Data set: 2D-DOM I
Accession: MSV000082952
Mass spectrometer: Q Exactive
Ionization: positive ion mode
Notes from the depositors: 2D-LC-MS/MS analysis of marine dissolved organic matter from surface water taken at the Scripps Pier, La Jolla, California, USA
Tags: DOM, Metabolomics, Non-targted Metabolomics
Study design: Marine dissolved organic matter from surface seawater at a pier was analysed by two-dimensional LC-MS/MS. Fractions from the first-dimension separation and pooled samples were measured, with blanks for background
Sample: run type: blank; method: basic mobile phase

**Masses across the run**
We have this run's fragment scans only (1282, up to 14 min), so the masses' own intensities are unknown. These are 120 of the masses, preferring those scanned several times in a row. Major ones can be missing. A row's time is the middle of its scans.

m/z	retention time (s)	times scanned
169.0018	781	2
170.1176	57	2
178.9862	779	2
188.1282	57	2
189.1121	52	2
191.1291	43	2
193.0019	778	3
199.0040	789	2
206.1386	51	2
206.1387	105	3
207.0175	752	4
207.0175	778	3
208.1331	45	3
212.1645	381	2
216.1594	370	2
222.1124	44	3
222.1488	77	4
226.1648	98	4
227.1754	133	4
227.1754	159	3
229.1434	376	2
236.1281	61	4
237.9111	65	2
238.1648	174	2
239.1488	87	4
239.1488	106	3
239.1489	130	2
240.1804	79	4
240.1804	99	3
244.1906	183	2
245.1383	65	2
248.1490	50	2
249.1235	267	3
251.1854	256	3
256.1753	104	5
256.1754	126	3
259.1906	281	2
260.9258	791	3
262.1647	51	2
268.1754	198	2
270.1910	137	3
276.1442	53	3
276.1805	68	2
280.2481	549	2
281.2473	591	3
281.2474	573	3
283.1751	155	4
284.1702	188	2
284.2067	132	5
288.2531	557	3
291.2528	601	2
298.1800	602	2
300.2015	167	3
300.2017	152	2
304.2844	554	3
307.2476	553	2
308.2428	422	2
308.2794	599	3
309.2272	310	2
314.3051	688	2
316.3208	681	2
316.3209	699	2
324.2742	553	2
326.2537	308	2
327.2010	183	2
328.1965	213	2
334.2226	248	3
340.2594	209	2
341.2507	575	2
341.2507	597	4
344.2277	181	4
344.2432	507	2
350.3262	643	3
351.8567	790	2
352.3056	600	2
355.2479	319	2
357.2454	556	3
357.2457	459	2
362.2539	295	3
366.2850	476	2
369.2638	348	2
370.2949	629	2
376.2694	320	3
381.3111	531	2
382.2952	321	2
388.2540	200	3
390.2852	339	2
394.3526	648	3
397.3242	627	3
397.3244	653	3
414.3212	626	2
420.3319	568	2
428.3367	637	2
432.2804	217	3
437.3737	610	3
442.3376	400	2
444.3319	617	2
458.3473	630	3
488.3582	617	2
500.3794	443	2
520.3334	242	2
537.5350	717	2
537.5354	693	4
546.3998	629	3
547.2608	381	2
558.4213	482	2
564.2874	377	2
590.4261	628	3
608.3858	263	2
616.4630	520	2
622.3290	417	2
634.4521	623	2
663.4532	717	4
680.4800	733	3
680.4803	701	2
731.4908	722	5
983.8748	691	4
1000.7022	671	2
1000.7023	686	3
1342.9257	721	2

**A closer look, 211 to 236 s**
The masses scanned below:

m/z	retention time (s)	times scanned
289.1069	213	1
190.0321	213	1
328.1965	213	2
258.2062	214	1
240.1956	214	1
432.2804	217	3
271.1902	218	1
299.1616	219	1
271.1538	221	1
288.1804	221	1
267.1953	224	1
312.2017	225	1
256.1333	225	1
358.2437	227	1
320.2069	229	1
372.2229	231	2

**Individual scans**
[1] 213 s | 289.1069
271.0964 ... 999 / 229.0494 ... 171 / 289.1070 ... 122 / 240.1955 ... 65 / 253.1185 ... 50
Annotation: Level 4: C16H16O5 | [M+H]+.
Peak formulas, by exact mass: 289.1070 C16H17O5+ precursor; 271.0964 C16H15O4+ (loss of H2O); 229.0494 C13H9O4+ (loss of C3H8O)

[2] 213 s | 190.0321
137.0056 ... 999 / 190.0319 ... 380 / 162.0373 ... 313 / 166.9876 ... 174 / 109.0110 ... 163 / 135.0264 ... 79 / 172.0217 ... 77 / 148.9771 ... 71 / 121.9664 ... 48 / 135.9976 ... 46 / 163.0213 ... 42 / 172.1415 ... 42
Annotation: The ion is C10H8NOS+. Estimated probability 0.99.
Peak formulas, by exact mass: 190.0319 C10H8NOS+ precursor; 172.0217 C10H6NS+ (loss of H2O); 163.0213 C9H7OS+ (loss of HCN); 162.0373 C9H8NS+ (loss of CO); 137.0056 C7H5OS+ (loss of C3H3N); 135.0264 C8H7S+ (loss of C2HNO); 109.0110 C6H5S+ (loss of C4H3NO)

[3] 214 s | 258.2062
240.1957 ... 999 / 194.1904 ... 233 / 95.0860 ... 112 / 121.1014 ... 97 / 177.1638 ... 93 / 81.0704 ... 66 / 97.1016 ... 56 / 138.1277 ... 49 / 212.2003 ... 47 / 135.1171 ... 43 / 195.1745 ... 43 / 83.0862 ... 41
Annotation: Ion C14H28NO3+, likely [M+H]+ of C14H27NO3; structure open. Estimated probability 1.00. Class: Fatty Acyls.
Possible structures for C14H27NO3 [M+H]+ (probability): 14-amino-14-oxotetradecanoic acid, NC(=O)CCCCCCCCCCCCC(=O)O (in silico): 12%; 14-amino-7-oxotetradecanoic acid, NCCCCCCCC(=O)CCCCCC(=O)O: 6%; something else: 82%
Peak formulas, by exact mass: 240.1957 C14H26NO2+ (loss of H2O); 195.1745 C13H23O+ (loss of CH5NO2); 194.1904 C13H24N+ (loss of CH2O2 + H2O); 177.1638 C13H21+; 138.1277 C9H16N+ (loss of C5H12O3); 135.1171 C10H15+; 121.1014 C9H13+; 97.1016 C7H13+ (loss of C7H15NO3); 95.0860 C7H11+ (loss of C7H17NO3); 83.0862 C6H11+ (loss of C8H17NO3); 81.0704 C6H9+ (loss of C8H19NO3)

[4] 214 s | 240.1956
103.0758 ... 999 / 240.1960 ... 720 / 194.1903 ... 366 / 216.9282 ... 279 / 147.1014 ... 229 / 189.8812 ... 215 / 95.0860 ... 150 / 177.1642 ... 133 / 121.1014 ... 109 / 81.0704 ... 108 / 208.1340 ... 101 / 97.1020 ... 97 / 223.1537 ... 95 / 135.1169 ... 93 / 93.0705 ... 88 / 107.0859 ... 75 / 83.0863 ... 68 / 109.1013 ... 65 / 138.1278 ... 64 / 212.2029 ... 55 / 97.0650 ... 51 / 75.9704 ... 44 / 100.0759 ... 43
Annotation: The ion is C14H26NO2+. Estimated probability 0.93.
Peak formulas, by exact mass: 240.1960 C14H26NO2+ precursor; 194.1903 C13H24N+ (loss of CH2O2); 177.1642 C13H21+ (loss of CH5NO2); 138.1278 C9H16N+ (loss of C5H10O2); 135.1169 C10H15+ (loss of C4H11NO2); 121.1014 C9H13+ (loss of C5H13NO2); 109.1013 C8H13+ (loss of C6H13NO2); 107.0859 C8H11+ (loss of C6H15NO2); 103.0758 C5H11O2+ (loss of C9H15N); 100.0759 C5H10NO+ (loss of C9H16O); 97.1020 C7H13+ (loss of C7H13NO2); 97.0650 C6H9O+ (loss of C8H17NO); 95.0860 C7H11+ (loss of C7H15NO2); 93.0705 C7H9+ (loss of C7H17NO2); 83.0863 C6H11+ (loss of C8H15NO2); 81.0704 C6H9+ (loss of C8H17NO2)

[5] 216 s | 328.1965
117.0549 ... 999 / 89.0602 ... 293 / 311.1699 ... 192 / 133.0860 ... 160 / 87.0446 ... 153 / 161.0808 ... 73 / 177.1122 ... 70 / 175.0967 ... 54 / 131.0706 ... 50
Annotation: Likely COC(=O)COCCOCCOCCOCCOCCO (C13H26O8, [M+NH4]+). Estimated probability 0.73. Class: Carboxylic acids and derivatives.
Possible structures for C13H26O8 [M+NH4]+ (probability): COC(=O)COCCOCCOCCOCCOCCO: 73%; something else: 27%
Peak formulas, by exact mass: 311.1699 C13H27O8+ (loss of NH3); 177.1122 C8H17O4+ from *CCOCCOCCOCCO; 175.0967 C8H15O4+; 161.0808 C7H13O4+; 133.0860 C6H13O3+ from *CCOCCOCCO; 131.0706 C6H11O3+; 117.0549 C5H9O3+; 89.0602 C4H9O2+ from *CCOCCO; 87.0446 C4H7O2+

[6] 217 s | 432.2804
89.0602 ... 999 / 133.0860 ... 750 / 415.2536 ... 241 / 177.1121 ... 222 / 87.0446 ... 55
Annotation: Likely Nonaethylene glycol, OCCOCCOCCOCCOCCOCCOCCOCCOCCO (C18H38O10, [M+NH4]+). Estimated probability 0.88. Class: Organooxygen compounds.
Possible structures for C18H38O10 [M+NH4]+ (probability): Nonaethylene glycol, OCCOCCOCCOCCOCCOCCOCCOCCOCCO: 88%; something else: 12%
Peak formulas, by exact mass: 415.2536 C18H39O10+ (loss of NH3); 177.1121 C8H17O4+ from *CCOCCOCCOCCO; 133.0860 C6H13O3+ from *CCOCCOCCO; 89.0602 C4H9O2+ from *CCOCCO; 87.0446 C4H7O2+

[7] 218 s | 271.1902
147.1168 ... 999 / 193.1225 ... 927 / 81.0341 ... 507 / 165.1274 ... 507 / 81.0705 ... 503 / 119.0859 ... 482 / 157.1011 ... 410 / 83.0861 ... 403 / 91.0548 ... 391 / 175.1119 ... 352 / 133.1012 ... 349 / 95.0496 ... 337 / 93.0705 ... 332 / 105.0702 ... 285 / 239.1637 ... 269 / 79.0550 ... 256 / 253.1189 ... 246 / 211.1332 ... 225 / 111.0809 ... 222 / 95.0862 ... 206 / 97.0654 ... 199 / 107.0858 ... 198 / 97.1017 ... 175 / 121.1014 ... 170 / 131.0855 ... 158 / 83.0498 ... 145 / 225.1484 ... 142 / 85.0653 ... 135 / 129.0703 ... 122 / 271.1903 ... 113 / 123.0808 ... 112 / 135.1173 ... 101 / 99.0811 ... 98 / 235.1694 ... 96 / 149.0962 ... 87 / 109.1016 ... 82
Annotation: Ion C15H27O4+, likely [M+H]+ of C15H26O4; structure open. Estimated probability 0.85.
Peak formulas, by exact mass: 271.1903 C15H27O4+ precursor; 235.1694 C15H23O2+ (loss of 2 H2O); 225.1484 C13H21O3+ (loss of C2H6O); 211.1332 C12H19O3+ (loss of C3H8O); 193.1225 C12H17O2+; 175.1119 C12H15O+; 165.1274 C11H17O+ (loss of C4H10O3); 157.1011 C12H13+; 149.0962 C10H13O+; 147.1168 C11H15+; 135.1173 C10H15+ (loss of C5H12O4); 133.1012 C10H13+; 131.0855 C10H11+; 129.0703 C10H9+; 123.0808 C8H11O+ (loss of C7H16O3); 121.1014 C9H13+ (loss of C6H14O4); 119.0859 C9H11+; 111.0809 C7H11O+ (loss of C8H16O3); 109.1016 C8H13+ (loss of C7H14O4); 107.0858 C8H11+ (loss of C7H16O4); 105.0702 C8H9+; 99.0811 C6H11O+ (loss of C9H16O3); 97.1017 C7H13+ (loss of C8H14O4); 97.0654 C6H9O+ (loss of C9H18O3); 95.0862 C7H11+ (loss of C8H16O4); 95.0496 C6H7O+ (loss of C9H20O3); 93.0705 C7H9+ (loss of C8H18O4); 91.0548 C7H7+; 85.0653 C5H9O+ (loss of C10H18O3); 83.0861 C6H11+ (loss of C9H16O4); 83.0498 C5H7O+ (loss of C10H20O3); 81.0705 C6H9+ (loss of C9H18O4); 81.0341 C5H5O+ (loss of C10H22O3); 79.0550 C6H7+ (loss of C9H20O4)

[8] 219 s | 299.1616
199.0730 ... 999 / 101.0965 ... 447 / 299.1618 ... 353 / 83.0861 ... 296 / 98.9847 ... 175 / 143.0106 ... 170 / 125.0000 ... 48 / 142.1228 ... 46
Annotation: Level 3: C12H27O6P | [M+H]+ | Bis(2-butoxyethyl) hydrogen phosphate or isomer | C(C)CCOCCOP(=O)(O)OCCOCCCC.
Peak formulas, by exact mass: 299.1618 C12H28O6P+ precursor; 199.0730 C6H16O5P+ (loss of C6H12O); 143.0106 C2H8O5P+ (loss of C10H20O); 101.0965 C6H13O+ (loss of C6H15O5P); 98.9847 H4O4P+; 83.0861 C6H11+

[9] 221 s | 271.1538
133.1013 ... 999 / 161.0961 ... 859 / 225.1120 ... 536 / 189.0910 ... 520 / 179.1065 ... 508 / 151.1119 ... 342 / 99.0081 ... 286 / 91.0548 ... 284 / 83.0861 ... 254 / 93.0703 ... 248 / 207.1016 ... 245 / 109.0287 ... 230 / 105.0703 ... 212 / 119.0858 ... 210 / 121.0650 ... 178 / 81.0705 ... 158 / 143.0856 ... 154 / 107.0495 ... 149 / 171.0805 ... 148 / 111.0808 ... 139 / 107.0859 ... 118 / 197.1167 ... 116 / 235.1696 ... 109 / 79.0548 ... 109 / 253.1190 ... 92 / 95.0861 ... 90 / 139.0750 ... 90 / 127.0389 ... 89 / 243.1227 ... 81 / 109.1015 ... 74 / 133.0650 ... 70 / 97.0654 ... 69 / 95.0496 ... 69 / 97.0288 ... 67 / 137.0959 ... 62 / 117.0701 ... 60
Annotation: Tentatively the lipid FA 12:3;O3 ethyl ester (C14H22O5, [M+H]+). Estimated probability 0.50.
Peak formulas, by exact mass: 243.1227 C12H19O5+ (loss of C2H4); 225.1120 C12H17O4+ (loss of C2H6O); 207.1016 C12H15O3+; 189.0910 C12H13O2+; 179.1065 C11H15O2+ (loss of C3H8O3); 171.0805 C12H11O+; 161.0961 C11H13O+; 151.1119 C10H15O+ (loss of C4H8O4); 143.0856 C11H11+; 139.0750 C8H11O2+ (loss of C6H12O3); 137.0959 C9H13O+ (loss of C5H10O4); 133.1013 C10H13+ (loss of C4H10O5); 133.0650 C9H9O+; 127.0389 C6H7O3+ (loss of C8H16O2); 121.0650 C8H9O+ (loss of C6H14O4); 119.0858 C9H11+ (loss of C5H12O5); 117.0701 C9H9+; 111.0808 C7H11O+ (loss of C7H12O4); 109.1015 C8H13+ (loss of C6H10O5); 109.0287 C6H5O2+ (loss of C8H18O3); 107.0859 C8H11+ (loss of C6H12O5); 107.0495 C7H7O+ (loss of C7H16O4); 105.0703 C8H9+ (loss of C6H14O5); 99.0081 C4H3O3+ (loss of C10H20O2); 97.0654 C6H9O+ (loss of C8H14O4); 97.0288 C5H5O2+ (loss of C9H18O3); 95.0861 C7H11+ (loss of C7H12O5); 95.0496 C6H7O+ (loss of C8H16O4); 93.0703 C7H9+ (loss of C7H14O5); 91.0548 C7H7+ (loss of C7H16O5); 83.0861 C6H11+ (loss of C8H12O5); 81.0705 C6H9+ (loss of C8H14O5); 79.0548 C6H7+ (loss of C8H16O5)

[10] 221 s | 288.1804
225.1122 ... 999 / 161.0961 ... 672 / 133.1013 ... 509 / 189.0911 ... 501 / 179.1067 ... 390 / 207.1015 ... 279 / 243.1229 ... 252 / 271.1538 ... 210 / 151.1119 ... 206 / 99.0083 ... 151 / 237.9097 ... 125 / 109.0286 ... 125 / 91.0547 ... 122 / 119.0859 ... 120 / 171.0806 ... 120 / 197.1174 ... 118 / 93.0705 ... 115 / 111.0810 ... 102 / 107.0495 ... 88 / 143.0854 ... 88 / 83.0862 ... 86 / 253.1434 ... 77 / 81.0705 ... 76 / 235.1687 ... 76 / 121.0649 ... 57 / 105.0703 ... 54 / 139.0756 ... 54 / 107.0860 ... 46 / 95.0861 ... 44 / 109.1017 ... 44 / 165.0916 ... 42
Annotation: Comes out with scan 9, and together they fit one molecule, C14H22O5, as [M+H]+ there and [M+NH4]+ here. So this ion is probably C14H26NO5+.
Peak formulas, by exact mass: 271.1538 C14H23O5+ (loss of NH3); 253.1434 C14H21O4+ (loss of H2O + NH3); 243.1229 C12H19O5+ (loss of C2H7N); 225.1122 C12H17O4+; 207.1015 C12H15O3+; 197.1174 C11H17O3+ (loss of C3H9NO2); 189.0911 C12H13O2+; 179.1067 C11H15O2+; 171.0806 C12H11O+; 161.0961 C11H13O+; 151.1119 C10H15O+ (loss of C4H11NO4); 143.0854 C11H11+; 139.0756 C8H11O2+ (loss of C6H15NO3); 133.1013 C10H13+; 121.0649 C8H9O+; 119.0859 C9H11+; 111.0810 C7H11O+ (loss of C7H15NO4); 109.1017 C8H13+ (loss of C6H13NO5); 109.0286 C6H5O2+; 107.0860 C8H11+ (loss of C6H15NO5); 107.0495 C7H7O+; 105.0703 C8H9+; 99.0083 C4H3O3+ (loss of C10H23NO2); 95.0861 C7H11+ (loss of C7H15NO5); 93.0705 C7H9+ (loss of C7H17NO5); 91.0547 C7H7+; 83.0862 C6H11+; 81.0705 C6H9+

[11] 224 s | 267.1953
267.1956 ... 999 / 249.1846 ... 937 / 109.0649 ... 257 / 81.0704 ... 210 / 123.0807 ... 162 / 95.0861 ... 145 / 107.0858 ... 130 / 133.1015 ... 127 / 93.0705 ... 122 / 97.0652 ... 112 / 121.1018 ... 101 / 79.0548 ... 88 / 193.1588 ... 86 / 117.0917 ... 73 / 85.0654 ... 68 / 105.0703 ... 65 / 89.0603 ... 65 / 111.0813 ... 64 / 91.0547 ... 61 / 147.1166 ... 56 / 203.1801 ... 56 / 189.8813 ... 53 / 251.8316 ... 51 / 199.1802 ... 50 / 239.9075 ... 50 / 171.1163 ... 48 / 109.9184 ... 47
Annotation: Ion C16H27O3+, likely [M+H]+ of C16H26O3; structure open. Estimated probability 0.75.
Possible structures for C16H26O3 [M+H]+ (probability): 9-(5-propylfuran-2-yl)nonanoic acid, CCCc1ccc(CCCCCCCCC(=O)O)o1: 23%; 5-Butyl-2-furanoctanoic acid, CCCCc1ccc(CCCCCCCC(=O)O)o1: 13%; something else: 64%
Peak formulas, by exact mass: 267.1956 C16H27O3+ precursor; 203.1801 C15H23+ (loss of CH2O2 + H2O); 193.1588 C13H21O+ (loss of C3H6O2); 171.1163 C13H15+; 147.1166 C11H15+ (loss of C5H12O3); 133.1015 C10H13+ (loss of C6H14O3); 123.0807 C8H11O+ (loss of C8H16O2); 121.1018 C9H13+ (loss of C7H14O3); 117.0917 C6H13O2+ (loss of C10H14O); 111.0813 C7H11O+ (loss of C9H16O2); 109.0649 C7H9O+ (loss of C9H18O2); 107.0858 C8H11+ (loss of C8H16O3); 105.0703 C8H9+ (loss of C8H18O3); 97.0652 C6H9O+ (loss of C10H18O2); 95.0861 C7H11+ (loss of C9H16O3); 93.0705 C7H9+ (loss of C9H18O3); 91.0547 C7H7+ (loss of C9H20O3); 85.0654 C5H9O+ (loss of C11H18O2); 81.0704 C6H9+ (loss of C10H18O3); 79.0548 C6H7+ (loss of C10H20O3)

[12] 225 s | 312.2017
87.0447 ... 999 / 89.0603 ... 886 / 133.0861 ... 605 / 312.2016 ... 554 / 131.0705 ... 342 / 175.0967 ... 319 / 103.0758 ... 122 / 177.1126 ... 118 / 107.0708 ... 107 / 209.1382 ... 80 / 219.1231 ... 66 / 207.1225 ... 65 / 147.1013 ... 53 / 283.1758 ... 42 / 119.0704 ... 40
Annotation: Ion C13H30NO7+, likely [M+NH4]+ of C13H26O7; structure open. Estimated probability 0.80.
Possible structures for C13H26O7 [M+NH4]+ (probability): COCCOCCOCCOCCOCCC(=O)OC: 29%; OCCOCCOCCOCCOCCOCC1CO1: 4%; COCCOCCOCCOCCOCCOCC=O: 4%; something else: 63%
Peak formulas, by exact mass: 312.2016 C13H30NO7+ precursor; 283.1758 C12H27O7+ (loss of CH3N); 219.1231 C10H19O5+; 209.1382 C9H21O5+ (loss of C4H9NO2); 207.1225 C9H19O5+ (loss of C4H11NO2); 177.1126 C8H17O4+ (loss of C5H13NO3); 147.1013 C7H15O3+ (loss of C6H15NO4); 133.0861 C6H13O3+ (loss of C7H17NO4); 131.0705 C6H11O3+; 119.0704 C5H11O3+ (loss of C8H19NO4); 107.0708 C4H11O3+; 103.0758 C5H11O2+; 89.0603 C4H9O2+; 87.0447 C4H7O2+

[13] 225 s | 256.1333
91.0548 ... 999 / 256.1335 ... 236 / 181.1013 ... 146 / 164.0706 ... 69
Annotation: The ion is C16H18NO2+. Estimated probability 1.00. Class: Carboxylic acids and derivatives.
Peak formulas, by exact mass: 256.1335 C16H18NO2+ precursor; 181.1013 C14H13+ (loss of C2H5NO2); 164.0706 C9H10NO2+ (loss of C7H8); 91.0548 C7H7+ (loss of C9H11NO2)

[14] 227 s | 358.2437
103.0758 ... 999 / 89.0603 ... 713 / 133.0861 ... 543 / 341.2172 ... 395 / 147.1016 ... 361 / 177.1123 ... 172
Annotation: Likely COCCOCCOCCOCCOCCOCCOCCO (C15H32O8, [M+NH4]+). Estimated probability 0.76. Class: Organooxygen compounds.
Possible structures for C15H32O8 [M+NH4]+ (probability): COCCOCCOCCOCCOCCOCCOCCO: 76%; something else: 24%
Peak formulas, by exact mass: 341.2172 C15H33O8+ (loss of NH3); 177.1123 C8H17O4+; 147.1016 C7H15O3+ from *CCOCCOCCOC; 133.0861 C6H13O3+; 103.0758 C5H11O2+ from *CCOCCOC; 89.0603 C4H9O2+

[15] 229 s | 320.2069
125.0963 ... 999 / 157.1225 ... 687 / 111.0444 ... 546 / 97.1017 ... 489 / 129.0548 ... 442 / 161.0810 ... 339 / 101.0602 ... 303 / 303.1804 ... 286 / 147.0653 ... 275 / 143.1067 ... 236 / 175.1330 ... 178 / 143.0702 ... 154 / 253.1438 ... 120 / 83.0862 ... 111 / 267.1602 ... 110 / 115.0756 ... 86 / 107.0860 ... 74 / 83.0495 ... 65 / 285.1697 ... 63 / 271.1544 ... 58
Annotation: The ion is C15H30NO6+. Estimated probability 1.00. Class: Fatty Acyls.
Peak formulas, by exact mass: 303.1804 C15H27O6+ (loss of NH3); 285.1697 C15H25O5+ (loss of H2O + NH3); 271.1544 C14H23O5+; 267.1602 C15H23O4+ (loss of 2 H2O + NH3); 253.1438 C14H21O4+; 175.1330 C9H19O3+ (loss of C6H11NO3); 161.0810 C7H13O4+ (loss of C8H17NO2); 157.1225 C9H17O2+ (loss of C6H13NO4); 147.0653 C6H11O4+ (loss of C9H19NO2); 143.1067 C8H15O2+ (loss of C7H15NO4); 143.0702 C7H11O3+ (loss of C8H19NO3); 129.0548 C6H9O3+ (loss of C9H21NO3); 125.0963 C8H13O+ (loss of C7H17NO5); 115.0756 C6H11O2+; 111.0444 C6H7O2+; 107.0860 C8H11+; 101.0602 C5H9O2+; 97.1017 C7H13+; 83.0862 C6H11+; 83.0495 C5H7O+

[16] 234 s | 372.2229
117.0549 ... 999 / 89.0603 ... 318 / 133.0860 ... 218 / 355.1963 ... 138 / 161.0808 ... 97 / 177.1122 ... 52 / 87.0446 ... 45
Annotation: Likely COC(=O)COCCOCCOCCOCCOCCOCCO (C15H30O9, [M+NH4]+). Estimated probability 0.73. Class: Carboxylic acids and derivatives.
Possible structures for C15H30O9 [M+NH4]+ (probability): COC(=O)COCCOCCOCCOCCOCCOCCO: 73%; O=C(O)CCOCCOCCOCCOCCOCCOCCO: 5%; something else: 22%
Peak formulas, by exact mass: 355.1963 C15H31O9+ (loss of NH3); 177.1122 C8H17O4+ from *CCOCCOCCOCCO; 161.0808 C7H13O4+; 133.0860 C6H13O3+ from *CCOCCOCCO; 117.0549 C5H9O3+; 89.0603 C4H9O2+ from *CCOCCO; 87.0446 C4H7O2+

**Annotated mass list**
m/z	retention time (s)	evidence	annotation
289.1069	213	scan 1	probably C16H16O5 [M+H]+
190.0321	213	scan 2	C10H8NOS+
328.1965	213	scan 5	likely COC(=O)COCCOCCOCCOCCOCCO, C13H26O8 [M+NH4]+, usually a lab contaminant
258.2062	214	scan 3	probably C14H27NO3 [M+H]+
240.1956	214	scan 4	C14H26NO2+
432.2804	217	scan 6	likely Nonaethylene glycol, C18H38O10 [M+NH4]+, usually a lab contaminant
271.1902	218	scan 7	probably C15H26O4 [M+H]+
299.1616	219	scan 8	tentatively Bis(2-butoxyethyl) hydrogen phosphate or an isomer, C12H27O6P [M+H]+, usually a lab contaminant
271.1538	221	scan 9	tentatively FA 12:3;O3 ethyl ester, C14H22O5 [M+H]+
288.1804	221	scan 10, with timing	probably [M+NH4]+ of the molecule that gives 271.1538 (tentatively FA 12:3;O3 ethyl ester)
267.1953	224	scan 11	probably C16H26O3 [M+H]+
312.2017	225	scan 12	probably C13H26O7 [M+NH4]+
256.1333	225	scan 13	C16H18NO2+
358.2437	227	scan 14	likely COCCOCCOCCOCCOCCOCCOCCO, C15H32O8 [M+NH4]+, usually a lab contaminant
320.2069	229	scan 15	C15H30NO6+
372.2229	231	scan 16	likely COC(=O)COCCOCCOCCOCCOCCOCCO, C15H30O9 [M+NH4]+, usually a lab contaminant

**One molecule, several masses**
- At 221 s, 2 masses probably come from one molecule, tentatively FA 12:3;O3 ethyl ester (C14H22O5): 271.1538 [M+H]+ and 288.1804 [M+NH4]+.